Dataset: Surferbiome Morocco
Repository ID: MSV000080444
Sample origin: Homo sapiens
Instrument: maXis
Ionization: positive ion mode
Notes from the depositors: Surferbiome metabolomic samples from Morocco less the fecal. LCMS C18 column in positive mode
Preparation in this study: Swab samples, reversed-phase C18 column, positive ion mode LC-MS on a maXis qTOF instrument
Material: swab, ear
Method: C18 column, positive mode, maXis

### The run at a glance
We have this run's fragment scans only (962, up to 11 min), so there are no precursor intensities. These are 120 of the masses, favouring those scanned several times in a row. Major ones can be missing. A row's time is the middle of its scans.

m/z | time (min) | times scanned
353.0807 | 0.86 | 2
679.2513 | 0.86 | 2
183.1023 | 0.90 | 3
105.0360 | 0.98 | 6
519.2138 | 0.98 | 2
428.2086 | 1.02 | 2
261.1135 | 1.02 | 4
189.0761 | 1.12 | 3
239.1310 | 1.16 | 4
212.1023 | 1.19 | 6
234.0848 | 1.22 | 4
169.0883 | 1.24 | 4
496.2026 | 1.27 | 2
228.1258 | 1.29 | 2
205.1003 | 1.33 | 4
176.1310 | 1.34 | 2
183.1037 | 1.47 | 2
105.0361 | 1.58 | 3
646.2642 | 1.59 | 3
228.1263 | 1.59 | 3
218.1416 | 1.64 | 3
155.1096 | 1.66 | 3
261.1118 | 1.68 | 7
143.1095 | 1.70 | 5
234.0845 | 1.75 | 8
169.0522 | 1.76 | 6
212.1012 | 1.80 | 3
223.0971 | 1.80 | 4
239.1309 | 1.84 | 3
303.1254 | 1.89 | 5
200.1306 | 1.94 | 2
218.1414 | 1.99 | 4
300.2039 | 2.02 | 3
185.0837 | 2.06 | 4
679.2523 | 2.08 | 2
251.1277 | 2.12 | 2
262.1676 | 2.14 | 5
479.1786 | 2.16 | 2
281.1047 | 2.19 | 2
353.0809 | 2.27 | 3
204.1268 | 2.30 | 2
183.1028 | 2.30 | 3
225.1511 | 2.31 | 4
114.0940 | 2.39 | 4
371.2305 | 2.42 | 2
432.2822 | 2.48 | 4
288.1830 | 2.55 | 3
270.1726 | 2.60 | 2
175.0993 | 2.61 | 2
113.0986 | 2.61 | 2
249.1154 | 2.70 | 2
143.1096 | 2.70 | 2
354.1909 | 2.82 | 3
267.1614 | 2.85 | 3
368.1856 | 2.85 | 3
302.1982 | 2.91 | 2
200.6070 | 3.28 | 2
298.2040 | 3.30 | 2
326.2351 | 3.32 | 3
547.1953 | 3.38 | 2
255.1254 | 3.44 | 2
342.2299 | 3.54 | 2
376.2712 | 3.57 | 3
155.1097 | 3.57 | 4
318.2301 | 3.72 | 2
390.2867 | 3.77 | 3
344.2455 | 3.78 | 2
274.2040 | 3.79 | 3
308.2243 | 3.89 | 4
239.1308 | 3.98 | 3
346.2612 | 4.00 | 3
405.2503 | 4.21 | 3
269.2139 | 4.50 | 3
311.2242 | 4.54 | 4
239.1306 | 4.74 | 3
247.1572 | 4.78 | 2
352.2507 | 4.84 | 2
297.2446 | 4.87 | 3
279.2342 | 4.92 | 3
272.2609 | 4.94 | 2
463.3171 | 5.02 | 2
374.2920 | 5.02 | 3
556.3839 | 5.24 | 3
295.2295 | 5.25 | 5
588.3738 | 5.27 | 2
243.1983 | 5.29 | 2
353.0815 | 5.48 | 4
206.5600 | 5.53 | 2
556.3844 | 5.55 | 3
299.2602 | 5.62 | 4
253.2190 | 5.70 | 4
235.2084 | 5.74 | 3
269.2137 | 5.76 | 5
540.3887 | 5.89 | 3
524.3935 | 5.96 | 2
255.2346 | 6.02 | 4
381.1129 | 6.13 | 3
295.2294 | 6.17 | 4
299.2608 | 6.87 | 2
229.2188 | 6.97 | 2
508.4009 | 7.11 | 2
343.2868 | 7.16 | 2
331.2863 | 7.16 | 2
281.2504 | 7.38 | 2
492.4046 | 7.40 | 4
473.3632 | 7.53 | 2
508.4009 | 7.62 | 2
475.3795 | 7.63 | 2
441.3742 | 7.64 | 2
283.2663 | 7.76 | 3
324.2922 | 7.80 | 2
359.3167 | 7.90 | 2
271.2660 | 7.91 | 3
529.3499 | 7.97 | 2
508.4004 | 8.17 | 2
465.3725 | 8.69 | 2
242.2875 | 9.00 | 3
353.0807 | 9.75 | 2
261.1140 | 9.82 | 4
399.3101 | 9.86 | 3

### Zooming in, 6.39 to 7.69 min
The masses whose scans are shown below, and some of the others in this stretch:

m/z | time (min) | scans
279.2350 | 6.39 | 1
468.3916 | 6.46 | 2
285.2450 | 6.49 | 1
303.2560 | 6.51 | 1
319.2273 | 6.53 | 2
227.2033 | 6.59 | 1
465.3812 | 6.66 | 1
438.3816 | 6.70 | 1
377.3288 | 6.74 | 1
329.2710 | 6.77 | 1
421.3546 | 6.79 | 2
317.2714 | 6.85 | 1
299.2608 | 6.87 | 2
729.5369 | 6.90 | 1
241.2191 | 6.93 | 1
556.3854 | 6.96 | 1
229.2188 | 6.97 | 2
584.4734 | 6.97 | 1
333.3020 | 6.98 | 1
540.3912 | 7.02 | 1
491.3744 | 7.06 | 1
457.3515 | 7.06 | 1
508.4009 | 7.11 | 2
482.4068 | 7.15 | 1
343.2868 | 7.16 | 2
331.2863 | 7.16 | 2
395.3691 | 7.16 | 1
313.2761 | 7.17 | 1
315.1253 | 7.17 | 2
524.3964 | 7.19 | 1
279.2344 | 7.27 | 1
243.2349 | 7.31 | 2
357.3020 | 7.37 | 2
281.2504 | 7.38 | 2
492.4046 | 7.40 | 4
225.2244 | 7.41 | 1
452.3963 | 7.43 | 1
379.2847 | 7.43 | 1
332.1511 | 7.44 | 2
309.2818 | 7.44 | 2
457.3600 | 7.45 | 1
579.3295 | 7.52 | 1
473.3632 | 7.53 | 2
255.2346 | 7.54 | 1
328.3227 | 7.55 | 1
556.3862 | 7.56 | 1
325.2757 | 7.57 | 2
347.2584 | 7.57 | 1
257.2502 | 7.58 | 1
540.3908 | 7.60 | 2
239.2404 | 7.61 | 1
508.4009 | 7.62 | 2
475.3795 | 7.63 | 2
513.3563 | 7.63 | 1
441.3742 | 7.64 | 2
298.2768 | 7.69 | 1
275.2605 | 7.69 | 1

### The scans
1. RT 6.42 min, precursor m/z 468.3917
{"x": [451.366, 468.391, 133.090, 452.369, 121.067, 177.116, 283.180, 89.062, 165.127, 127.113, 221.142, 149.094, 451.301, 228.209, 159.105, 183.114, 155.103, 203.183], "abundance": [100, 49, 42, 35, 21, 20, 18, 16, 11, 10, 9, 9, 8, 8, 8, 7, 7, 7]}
Composition C24H54NO7+; not identified further. This scan alone may not settle the call. Confidence 0.95.
Peak assignments:
  468.391: precursor
  451.366: C24H51O7+ (loss of NH3)
  283.180: C12H27O7+
  221.142: C10H21O5+
  203.183: C15H23+
  159.105: C8H15O3+
  127.113: C8H15O+
  121.067: C8H9O+

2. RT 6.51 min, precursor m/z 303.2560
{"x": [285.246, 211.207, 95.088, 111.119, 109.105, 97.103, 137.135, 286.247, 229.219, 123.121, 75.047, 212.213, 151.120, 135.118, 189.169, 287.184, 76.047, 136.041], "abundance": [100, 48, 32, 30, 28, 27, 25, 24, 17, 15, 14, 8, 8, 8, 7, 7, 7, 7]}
Likely the lipid MG 14:0 (C17H34O4, [M+H]+). Confidence 0.74.
Peak assignments:
  285.246: C17H33O3+ (loss of H2O)
  229.219: C14H29O2+ (loss of C3H6O2)
  211.207: C14H27O+ (loss of C3H8O3)
  137.135: C10H17+
  135.118: C10H15+
  111.119: C8H15+
  97.103: C7H13+
  95.088: C7H11+

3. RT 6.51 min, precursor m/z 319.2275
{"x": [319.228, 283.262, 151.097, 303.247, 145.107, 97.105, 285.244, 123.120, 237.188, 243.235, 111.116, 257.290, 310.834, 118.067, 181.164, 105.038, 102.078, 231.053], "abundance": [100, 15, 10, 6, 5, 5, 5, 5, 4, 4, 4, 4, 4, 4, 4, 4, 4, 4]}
Best ion formula, uncertain: C18H32NaO3+. This ion alone may not settle the call.

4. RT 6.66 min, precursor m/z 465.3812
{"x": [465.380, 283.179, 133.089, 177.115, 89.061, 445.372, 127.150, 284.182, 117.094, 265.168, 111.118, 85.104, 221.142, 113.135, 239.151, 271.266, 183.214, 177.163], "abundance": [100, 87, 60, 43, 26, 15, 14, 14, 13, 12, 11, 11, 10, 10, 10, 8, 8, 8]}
Ion C25H53O7+, likely [M+H]+ of C25H52O7; structure open. Confidence 0.95.
Ranked candidates for C25H52O7 [M+H]+:
  CCCCCCCCCCCCCOCCOCCOCCOCCOCCOCCO: 0.34
  CC(C)CCCCCCCCCCOCCOCCOCCOCCOCCOCCO: 0.13
  none of these: 0.53
Peak assignments:
  465.380: precursor
  283.179: C12H27O7+
  271.266: C17H35O2+
  265.168: C12H25O6+
  239.151: C10H23O6+
  221.142: C10H21O5+
  177.115: C8H17O4+
  127.150: C9H19+
  117.094: C6H13O2+
  113.135: C8H17+
  111.118: C8H15+

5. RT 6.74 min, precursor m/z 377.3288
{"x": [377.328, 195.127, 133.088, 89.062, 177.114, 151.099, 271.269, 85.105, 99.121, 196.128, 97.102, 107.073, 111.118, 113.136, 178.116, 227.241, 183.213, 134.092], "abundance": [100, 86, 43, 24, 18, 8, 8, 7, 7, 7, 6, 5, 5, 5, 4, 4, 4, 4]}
Ion C21H45O5+, likely [M+H]+ of C21H44O5; structure open.

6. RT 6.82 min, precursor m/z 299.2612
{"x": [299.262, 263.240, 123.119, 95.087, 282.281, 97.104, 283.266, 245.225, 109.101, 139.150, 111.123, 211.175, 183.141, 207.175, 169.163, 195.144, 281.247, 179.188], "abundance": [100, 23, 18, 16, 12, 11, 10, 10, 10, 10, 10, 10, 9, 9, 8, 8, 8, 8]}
Best ion formula, uncertain: C18H35O3+.

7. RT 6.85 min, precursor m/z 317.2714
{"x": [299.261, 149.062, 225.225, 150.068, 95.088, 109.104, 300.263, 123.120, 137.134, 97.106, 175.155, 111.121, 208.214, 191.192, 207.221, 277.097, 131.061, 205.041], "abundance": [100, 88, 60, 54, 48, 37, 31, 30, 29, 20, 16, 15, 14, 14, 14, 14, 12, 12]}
Likely the lipid MG 15:0 (C18H36O4, [M+H]+). Some main peaks are unassigned, so the spectrum may be mixed.

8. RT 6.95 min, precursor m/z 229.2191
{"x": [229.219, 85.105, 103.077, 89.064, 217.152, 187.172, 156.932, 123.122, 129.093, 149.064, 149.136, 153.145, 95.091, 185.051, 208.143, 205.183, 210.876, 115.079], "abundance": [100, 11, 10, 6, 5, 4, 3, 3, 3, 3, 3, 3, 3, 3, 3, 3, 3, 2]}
Best ion formula, uncertain: C14H29O2+.

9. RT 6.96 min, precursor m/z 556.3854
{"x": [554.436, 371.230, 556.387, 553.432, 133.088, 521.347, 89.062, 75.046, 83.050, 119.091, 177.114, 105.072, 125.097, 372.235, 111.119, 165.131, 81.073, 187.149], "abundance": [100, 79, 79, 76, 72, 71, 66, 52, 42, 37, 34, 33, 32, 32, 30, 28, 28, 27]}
Precursor loses H2O + NH3 to 521.347. Small ions: 111.119 C8H15+, 75.046 C3H7O2+.

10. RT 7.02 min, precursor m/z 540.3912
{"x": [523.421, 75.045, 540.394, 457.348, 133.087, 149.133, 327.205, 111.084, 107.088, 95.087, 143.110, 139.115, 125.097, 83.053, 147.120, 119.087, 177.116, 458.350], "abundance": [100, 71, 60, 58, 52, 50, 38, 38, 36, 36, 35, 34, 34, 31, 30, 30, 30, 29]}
Small ions: 143.110 C8H15O2+, 139.115 C9H15O+, 107.088 C8H11+, 95.087 C7H11+, 75.045 C3H7O2+.

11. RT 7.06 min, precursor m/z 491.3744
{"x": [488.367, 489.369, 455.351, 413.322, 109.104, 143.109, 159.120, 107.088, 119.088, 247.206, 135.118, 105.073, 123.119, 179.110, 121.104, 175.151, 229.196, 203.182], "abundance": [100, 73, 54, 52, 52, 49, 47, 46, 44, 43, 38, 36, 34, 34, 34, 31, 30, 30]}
Best ion formula, uncertain: C30H51O5+. Confidence 0.66.
Peak assignments:
  455.351: C30H47O3+ (loss of 2 H2O)
  247.206: C17H27O+
  229.196: C17H25+
  203.182: C15H23+
  179.110: C11H15O2+
  175.151: C13H19+
  159.120: C12H15+
  143.109: C8H15O2+
  135.118: C10H15+
  123.119: C9H15+
  121.104: C9H13+
  119.088: C9H11+
  107.088: C8H11+

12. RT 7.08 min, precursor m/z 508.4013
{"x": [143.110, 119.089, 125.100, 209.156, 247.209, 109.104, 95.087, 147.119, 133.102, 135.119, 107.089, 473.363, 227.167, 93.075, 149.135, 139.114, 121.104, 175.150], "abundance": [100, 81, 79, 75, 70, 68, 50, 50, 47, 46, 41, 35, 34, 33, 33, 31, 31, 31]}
Best ion formula, uncertain: C30H54NO5+. This spectrum alone may not be enough to confirm it. Confidence 0.59.
Peak assignments:
  473.363: C30H49O4+ (loss of H2O + NH3)
  247.209: C17H27O+
  227.167: C13H23O3+
  209.156: C13H21O2+
  175.150: C13H19+
  149.135: C11H17+
  147.119: C11H15+
  139.114: C9H15O+
  135.119: C10H15+
  133.102: C10H13+
  95.087: C7H11+

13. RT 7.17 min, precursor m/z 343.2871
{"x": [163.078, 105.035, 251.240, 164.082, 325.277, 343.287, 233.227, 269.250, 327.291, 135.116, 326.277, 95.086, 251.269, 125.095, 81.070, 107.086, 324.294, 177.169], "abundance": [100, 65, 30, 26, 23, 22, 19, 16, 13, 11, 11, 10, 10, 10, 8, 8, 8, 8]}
Best ion formula, uncertain: C20H39O4+. Confidence 0.57.
Peak assignments:
  343.287: precursor
  325.277: C20H37O3+ (loss of H2O)
  269.250: C17H33O2+ (loss of C3H6O2)
  251.240: C17H31O+ (loss of C3H8O3)
  233.227: C17H29+
  135.116: C10H15+
  107.086: C8H11+
  105.035: C7H5O+
  95.086: C7H11+
  81.070: C6H9+

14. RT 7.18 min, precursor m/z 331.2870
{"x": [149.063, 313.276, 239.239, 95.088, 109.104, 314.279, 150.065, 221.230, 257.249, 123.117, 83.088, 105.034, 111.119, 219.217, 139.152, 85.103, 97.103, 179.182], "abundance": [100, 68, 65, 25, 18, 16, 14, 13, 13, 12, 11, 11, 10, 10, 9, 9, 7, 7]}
Composition C19H39O4+; not identified further. Confidence 1.00. Likely class: Glycerolipids.
Peak assignments:
  313.276: C19H37O3+ (loss of H2O)
  257.249: C16H33O2+ (loss of C3H6O2)
  239.239: C16H31O+ (loss of C3H8O3)
  221.230: C16H29+
  179.182: C13H23+
  123.117: C9H15+
  111.119: C8H15+
  97.103: C7H13+
  95.088: C7H11+
  85.103: C6H13+

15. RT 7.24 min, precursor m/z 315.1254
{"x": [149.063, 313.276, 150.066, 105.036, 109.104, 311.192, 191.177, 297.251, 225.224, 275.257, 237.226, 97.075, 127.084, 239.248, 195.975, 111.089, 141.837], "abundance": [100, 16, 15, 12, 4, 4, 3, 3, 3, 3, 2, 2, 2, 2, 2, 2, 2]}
Best ion formula, uncertain: C18H19O5+. This ion alone may not settle the call. Confidence 0.89.
Peak assignments:
  149.063: C9H9O2+

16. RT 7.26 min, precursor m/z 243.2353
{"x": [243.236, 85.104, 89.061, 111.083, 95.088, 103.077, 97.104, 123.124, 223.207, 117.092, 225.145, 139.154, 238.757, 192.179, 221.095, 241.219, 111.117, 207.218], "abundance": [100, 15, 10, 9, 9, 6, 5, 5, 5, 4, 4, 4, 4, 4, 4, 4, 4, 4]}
Best ion formula, uncertain: C15H31O2+.

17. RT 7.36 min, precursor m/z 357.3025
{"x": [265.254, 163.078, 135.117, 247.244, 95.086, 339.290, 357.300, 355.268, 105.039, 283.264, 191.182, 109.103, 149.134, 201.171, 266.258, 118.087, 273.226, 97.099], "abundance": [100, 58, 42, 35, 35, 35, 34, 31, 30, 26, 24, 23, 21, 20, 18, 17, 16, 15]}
A weak lead: MG 18:1, C21H40O4, [M+H]+. Confidence 0.53.
Peak assignments:
  357.300: precursor
  339.290: C21H39O3+ (loss of H2O)
  283.264: C18H35O2+ (loss of C3H6O2)
  273.226: C19H29O+
  265.254: C18H33O+ (loss of C3H8O3)
  247.244: C18H31+
  191.182: C14H23+
  149.134: C11H17+
  135.117: C10H15+
  109.103: C8H13+
  95.086: C7H11+

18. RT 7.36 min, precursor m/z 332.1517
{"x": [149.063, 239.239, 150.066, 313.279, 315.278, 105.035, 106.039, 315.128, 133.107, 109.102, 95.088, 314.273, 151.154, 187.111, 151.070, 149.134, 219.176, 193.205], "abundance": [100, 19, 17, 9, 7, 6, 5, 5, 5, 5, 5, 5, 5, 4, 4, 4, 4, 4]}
[M+NH4]+ of C18H18O5; best candidate, uncertain: Diethylene glycol dibenzoate, O=C(OCCOCCOC(=O)c1ccccc1)c1ccccc1. Confidence 0.65.
Ranked candidates for C18H18O5 [M+NH4]+:
  Diethylene glycol dibenzoate, O=C(OCCOCCOC(=O)c1ccccc1)c1ccccc1: 0.65
  none of these: 0.35
Peak assignments:
  315.128: C18H19O5+ (loss of NH3)
  187.111: C13H15O+
  149.134: C11H17+
  149.063: C9H9O2+
  109.102: C8H13+
  105.035: C7H5O+
  95.088: C7H11+

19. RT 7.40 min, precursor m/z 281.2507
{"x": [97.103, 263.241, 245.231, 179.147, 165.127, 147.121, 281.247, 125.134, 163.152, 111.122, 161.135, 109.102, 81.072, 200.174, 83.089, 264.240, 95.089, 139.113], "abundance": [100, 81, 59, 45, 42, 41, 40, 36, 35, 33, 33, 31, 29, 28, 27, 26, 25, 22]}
Composition C18H33O2+; not identified further. Some main peaks are unassigned, so the spectrum may be mixed.

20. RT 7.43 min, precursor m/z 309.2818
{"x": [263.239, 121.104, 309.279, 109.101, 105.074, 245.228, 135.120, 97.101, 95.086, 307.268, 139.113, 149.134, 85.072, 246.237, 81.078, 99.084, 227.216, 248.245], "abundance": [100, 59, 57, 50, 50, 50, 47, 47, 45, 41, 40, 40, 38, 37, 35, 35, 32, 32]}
Ion C20H37O2+, likely [M+H]+ of C20H36O2; structure open. Some main peaks are unassigned, so the spectrum may be mixed.

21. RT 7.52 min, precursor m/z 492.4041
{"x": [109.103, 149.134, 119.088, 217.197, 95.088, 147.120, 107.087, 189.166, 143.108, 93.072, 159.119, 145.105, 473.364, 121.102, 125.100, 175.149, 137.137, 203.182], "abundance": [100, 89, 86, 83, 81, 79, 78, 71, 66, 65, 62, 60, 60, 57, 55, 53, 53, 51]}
Best ion formula, uncertain: C30H54NO4+. This spectrum alone may not be enough to confirm it. Confidence 0.52.
Peak assignments:
  217.197: C16H25+
  203.182: C15H23+
  189.166: C14H21+
  175.149: C13H19+
  159.119: C12H15+
  149.134: C11H17+
  143.108: C8H15O2+
  121.102: C9H13+
  109.103: C8H13+
  107.087: C8H11+
  95.088: C7H11+
  93.072: C7H9+

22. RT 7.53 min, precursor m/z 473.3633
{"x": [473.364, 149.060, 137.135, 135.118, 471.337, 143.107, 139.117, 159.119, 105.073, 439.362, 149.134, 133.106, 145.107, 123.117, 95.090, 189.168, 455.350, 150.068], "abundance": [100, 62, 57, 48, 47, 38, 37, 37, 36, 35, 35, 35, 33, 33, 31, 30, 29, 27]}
Best ion formula, uncertain: C30H49O4+.

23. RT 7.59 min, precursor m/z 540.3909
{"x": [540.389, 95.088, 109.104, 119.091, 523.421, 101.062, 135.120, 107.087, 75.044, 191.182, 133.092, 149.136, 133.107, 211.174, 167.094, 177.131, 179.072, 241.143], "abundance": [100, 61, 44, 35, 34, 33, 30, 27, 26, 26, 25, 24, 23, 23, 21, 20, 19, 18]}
Small ions: 135.120 C10H15+, 107.087 C8H11+, 101.062 C5H9O2+, 95.088 C7H11+, 75.044 C3H7O2+.

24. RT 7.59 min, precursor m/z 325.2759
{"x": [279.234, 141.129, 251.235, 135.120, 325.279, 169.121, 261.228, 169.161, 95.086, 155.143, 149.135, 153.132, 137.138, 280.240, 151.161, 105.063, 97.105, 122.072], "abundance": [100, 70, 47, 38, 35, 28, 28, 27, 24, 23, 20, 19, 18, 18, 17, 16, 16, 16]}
Best ion formula, uncertain: C20H37O3+.

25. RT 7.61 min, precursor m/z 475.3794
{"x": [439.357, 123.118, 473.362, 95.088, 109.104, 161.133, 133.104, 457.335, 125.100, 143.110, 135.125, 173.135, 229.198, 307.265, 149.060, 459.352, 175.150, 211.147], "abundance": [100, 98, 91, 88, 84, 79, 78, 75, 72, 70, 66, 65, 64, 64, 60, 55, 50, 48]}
Best ion formula, uncertain: C30H51O4+. Confidence 0.54.
Ranked candidates for C30H50O4 [M+H]+:
  eichlerianic acid, C=C(C)C1CCC2(C)C(CCC3C(C4(C)CCC(C(C)(C)O)O4)CCC32C)C1(C)CCC(=O)O: 0.18
  none of these: 0.82
Peak assignments:
  459.352: C29H47O4+ (loss of CH4)
  439.357: C30H47O2+ (loss of 2 H2O)
  307.265: C20H35O2+
  229.198: C17H25+
  175.150: C13H19+
  173.135: C13H17+
  161.133: C12H17+
  149.060: C9H9O2+
  123.118: C9H15+
  95.088: C7H11+

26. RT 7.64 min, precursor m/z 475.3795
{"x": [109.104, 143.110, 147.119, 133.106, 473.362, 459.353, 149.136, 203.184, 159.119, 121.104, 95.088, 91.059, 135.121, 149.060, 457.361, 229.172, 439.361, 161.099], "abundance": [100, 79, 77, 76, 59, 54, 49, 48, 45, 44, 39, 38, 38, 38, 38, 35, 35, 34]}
Best ion formula, uncertain: C30H51O4+. Confidence 0.81.
Peak assignments:
  459.353: C29H47O4+ (loss of CH4)
  439.361: C30H47O2+ (loss of 2 H2O)
  161.099: C11H13O+
  159.119: C12H15+
  149.060: C9H9O2+
  147.119: C11H15+
  143.110: C8H15O2+
  121.104: C9H13+
  95.088: C7H11+

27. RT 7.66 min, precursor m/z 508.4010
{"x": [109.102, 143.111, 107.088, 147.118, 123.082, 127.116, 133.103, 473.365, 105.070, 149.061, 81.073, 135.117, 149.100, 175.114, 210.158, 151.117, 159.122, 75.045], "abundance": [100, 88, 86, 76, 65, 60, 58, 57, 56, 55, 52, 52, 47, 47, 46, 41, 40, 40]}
Best ion formula, uncertain: C30H54NO5+. Confidence 0.66.
Peak assignments:
  473.365: C30H49O4+ (loss of H2O + NH3)
  175.114: C12H15O+
  149.061: C9H9O2+
  147.118: C11H15+
  135.117: C10H15+
  133.103: C10H13+
  123.082: C8H11O+
  109.102: C8H13+
  107.088: C8H11+
  105.070: C8H9+
  75.045: C3H7O2+

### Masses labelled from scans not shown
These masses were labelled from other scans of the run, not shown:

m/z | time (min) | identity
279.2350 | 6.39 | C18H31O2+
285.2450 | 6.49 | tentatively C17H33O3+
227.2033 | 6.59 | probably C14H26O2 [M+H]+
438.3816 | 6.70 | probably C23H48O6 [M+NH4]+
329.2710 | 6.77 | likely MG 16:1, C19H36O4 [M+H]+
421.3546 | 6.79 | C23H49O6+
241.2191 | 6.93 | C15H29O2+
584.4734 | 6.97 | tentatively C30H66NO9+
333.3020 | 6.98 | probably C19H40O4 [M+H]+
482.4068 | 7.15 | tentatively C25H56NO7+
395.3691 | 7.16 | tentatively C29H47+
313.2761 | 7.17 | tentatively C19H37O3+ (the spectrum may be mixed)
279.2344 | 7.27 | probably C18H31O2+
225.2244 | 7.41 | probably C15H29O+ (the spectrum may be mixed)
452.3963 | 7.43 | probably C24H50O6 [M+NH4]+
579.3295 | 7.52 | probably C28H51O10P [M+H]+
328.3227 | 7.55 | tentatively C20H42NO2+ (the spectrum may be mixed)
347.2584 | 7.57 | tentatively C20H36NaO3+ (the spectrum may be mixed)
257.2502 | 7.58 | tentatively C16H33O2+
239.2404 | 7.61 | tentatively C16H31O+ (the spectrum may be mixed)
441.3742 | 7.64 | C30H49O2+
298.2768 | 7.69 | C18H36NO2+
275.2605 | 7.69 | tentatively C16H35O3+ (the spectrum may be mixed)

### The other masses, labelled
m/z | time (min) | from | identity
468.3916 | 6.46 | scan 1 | probably C24H54NO7+
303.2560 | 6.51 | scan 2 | likely MG 14:0, C17H34O4 [M+H]+
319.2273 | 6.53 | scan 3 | tentatively C18H32NaO3+
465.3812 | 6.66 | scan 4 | probably C25H52O7 [M+H]+
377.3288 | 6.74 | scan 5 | probably C21H44O5 [M+H]+
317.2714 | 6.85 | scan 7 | likely MG 15:0, C18H36O4 [M+H]+ (the spectrum may be mixed)
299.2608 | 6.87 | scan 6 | tentatively C18H35O3+
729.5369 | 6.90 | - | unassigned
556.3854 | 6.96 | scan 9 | unassigned
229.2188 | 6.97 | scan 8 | tentatively C14H29O2+
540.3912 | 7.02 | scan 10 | unassigned
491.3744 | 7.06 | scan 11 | tentatively C30H51O5+
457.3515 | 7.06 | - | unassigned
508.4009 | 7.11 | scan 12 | tentatively C30H54NO5+
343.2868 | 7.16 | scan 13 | tentatively C20H39O4+
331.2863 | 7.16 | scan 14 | C19H39O4+
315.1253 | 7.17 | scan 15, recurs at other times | tentatively C18H19O5+ (perhaps background, or a peak's tail)
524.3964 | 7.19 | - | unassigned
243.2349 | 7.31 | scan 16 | tentatively C15H31O2+
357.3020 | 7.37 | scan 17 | tentatively MG 18:1, C21H40O4 [M+H]+
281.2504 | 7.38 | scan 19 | probably C18H33O2+ (the spectrum may be mixed)
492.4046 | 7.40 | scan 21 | tentatively C30H54NO4+
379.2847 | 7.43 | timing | probably [M+Na]+ of the molecule that gives 357.3020 (tentatively MG 18:1)
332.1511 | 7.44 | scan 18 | tentatively Diethylene glycol dibenzoate, C18H18O5 [M+NH4]+, usually a lab contaminant
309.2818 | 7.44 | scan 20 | probably C20H36O2 [M+H]+ (the spectrum may be mixed)
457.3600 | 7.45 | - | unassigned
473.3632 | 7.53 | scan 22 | tentatively C30H49O4+
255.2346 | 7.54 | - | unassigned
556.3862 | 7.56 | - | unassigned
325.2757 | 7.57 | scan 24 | tentatively C20H37O3+
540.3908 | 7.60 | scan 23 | unassigned
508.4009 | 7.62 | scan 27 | tentatively C30H54NO5+
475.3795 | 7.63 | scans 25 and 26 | tentatively C30H51O4+
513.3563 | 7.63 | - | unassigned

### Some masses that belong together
- At 7.37 min, 2 masses probably come from one molecule, tentatively MG 18:1 (C21H40O4): 357.3020 [M+H]+ and 379.2847 [M+Na]+.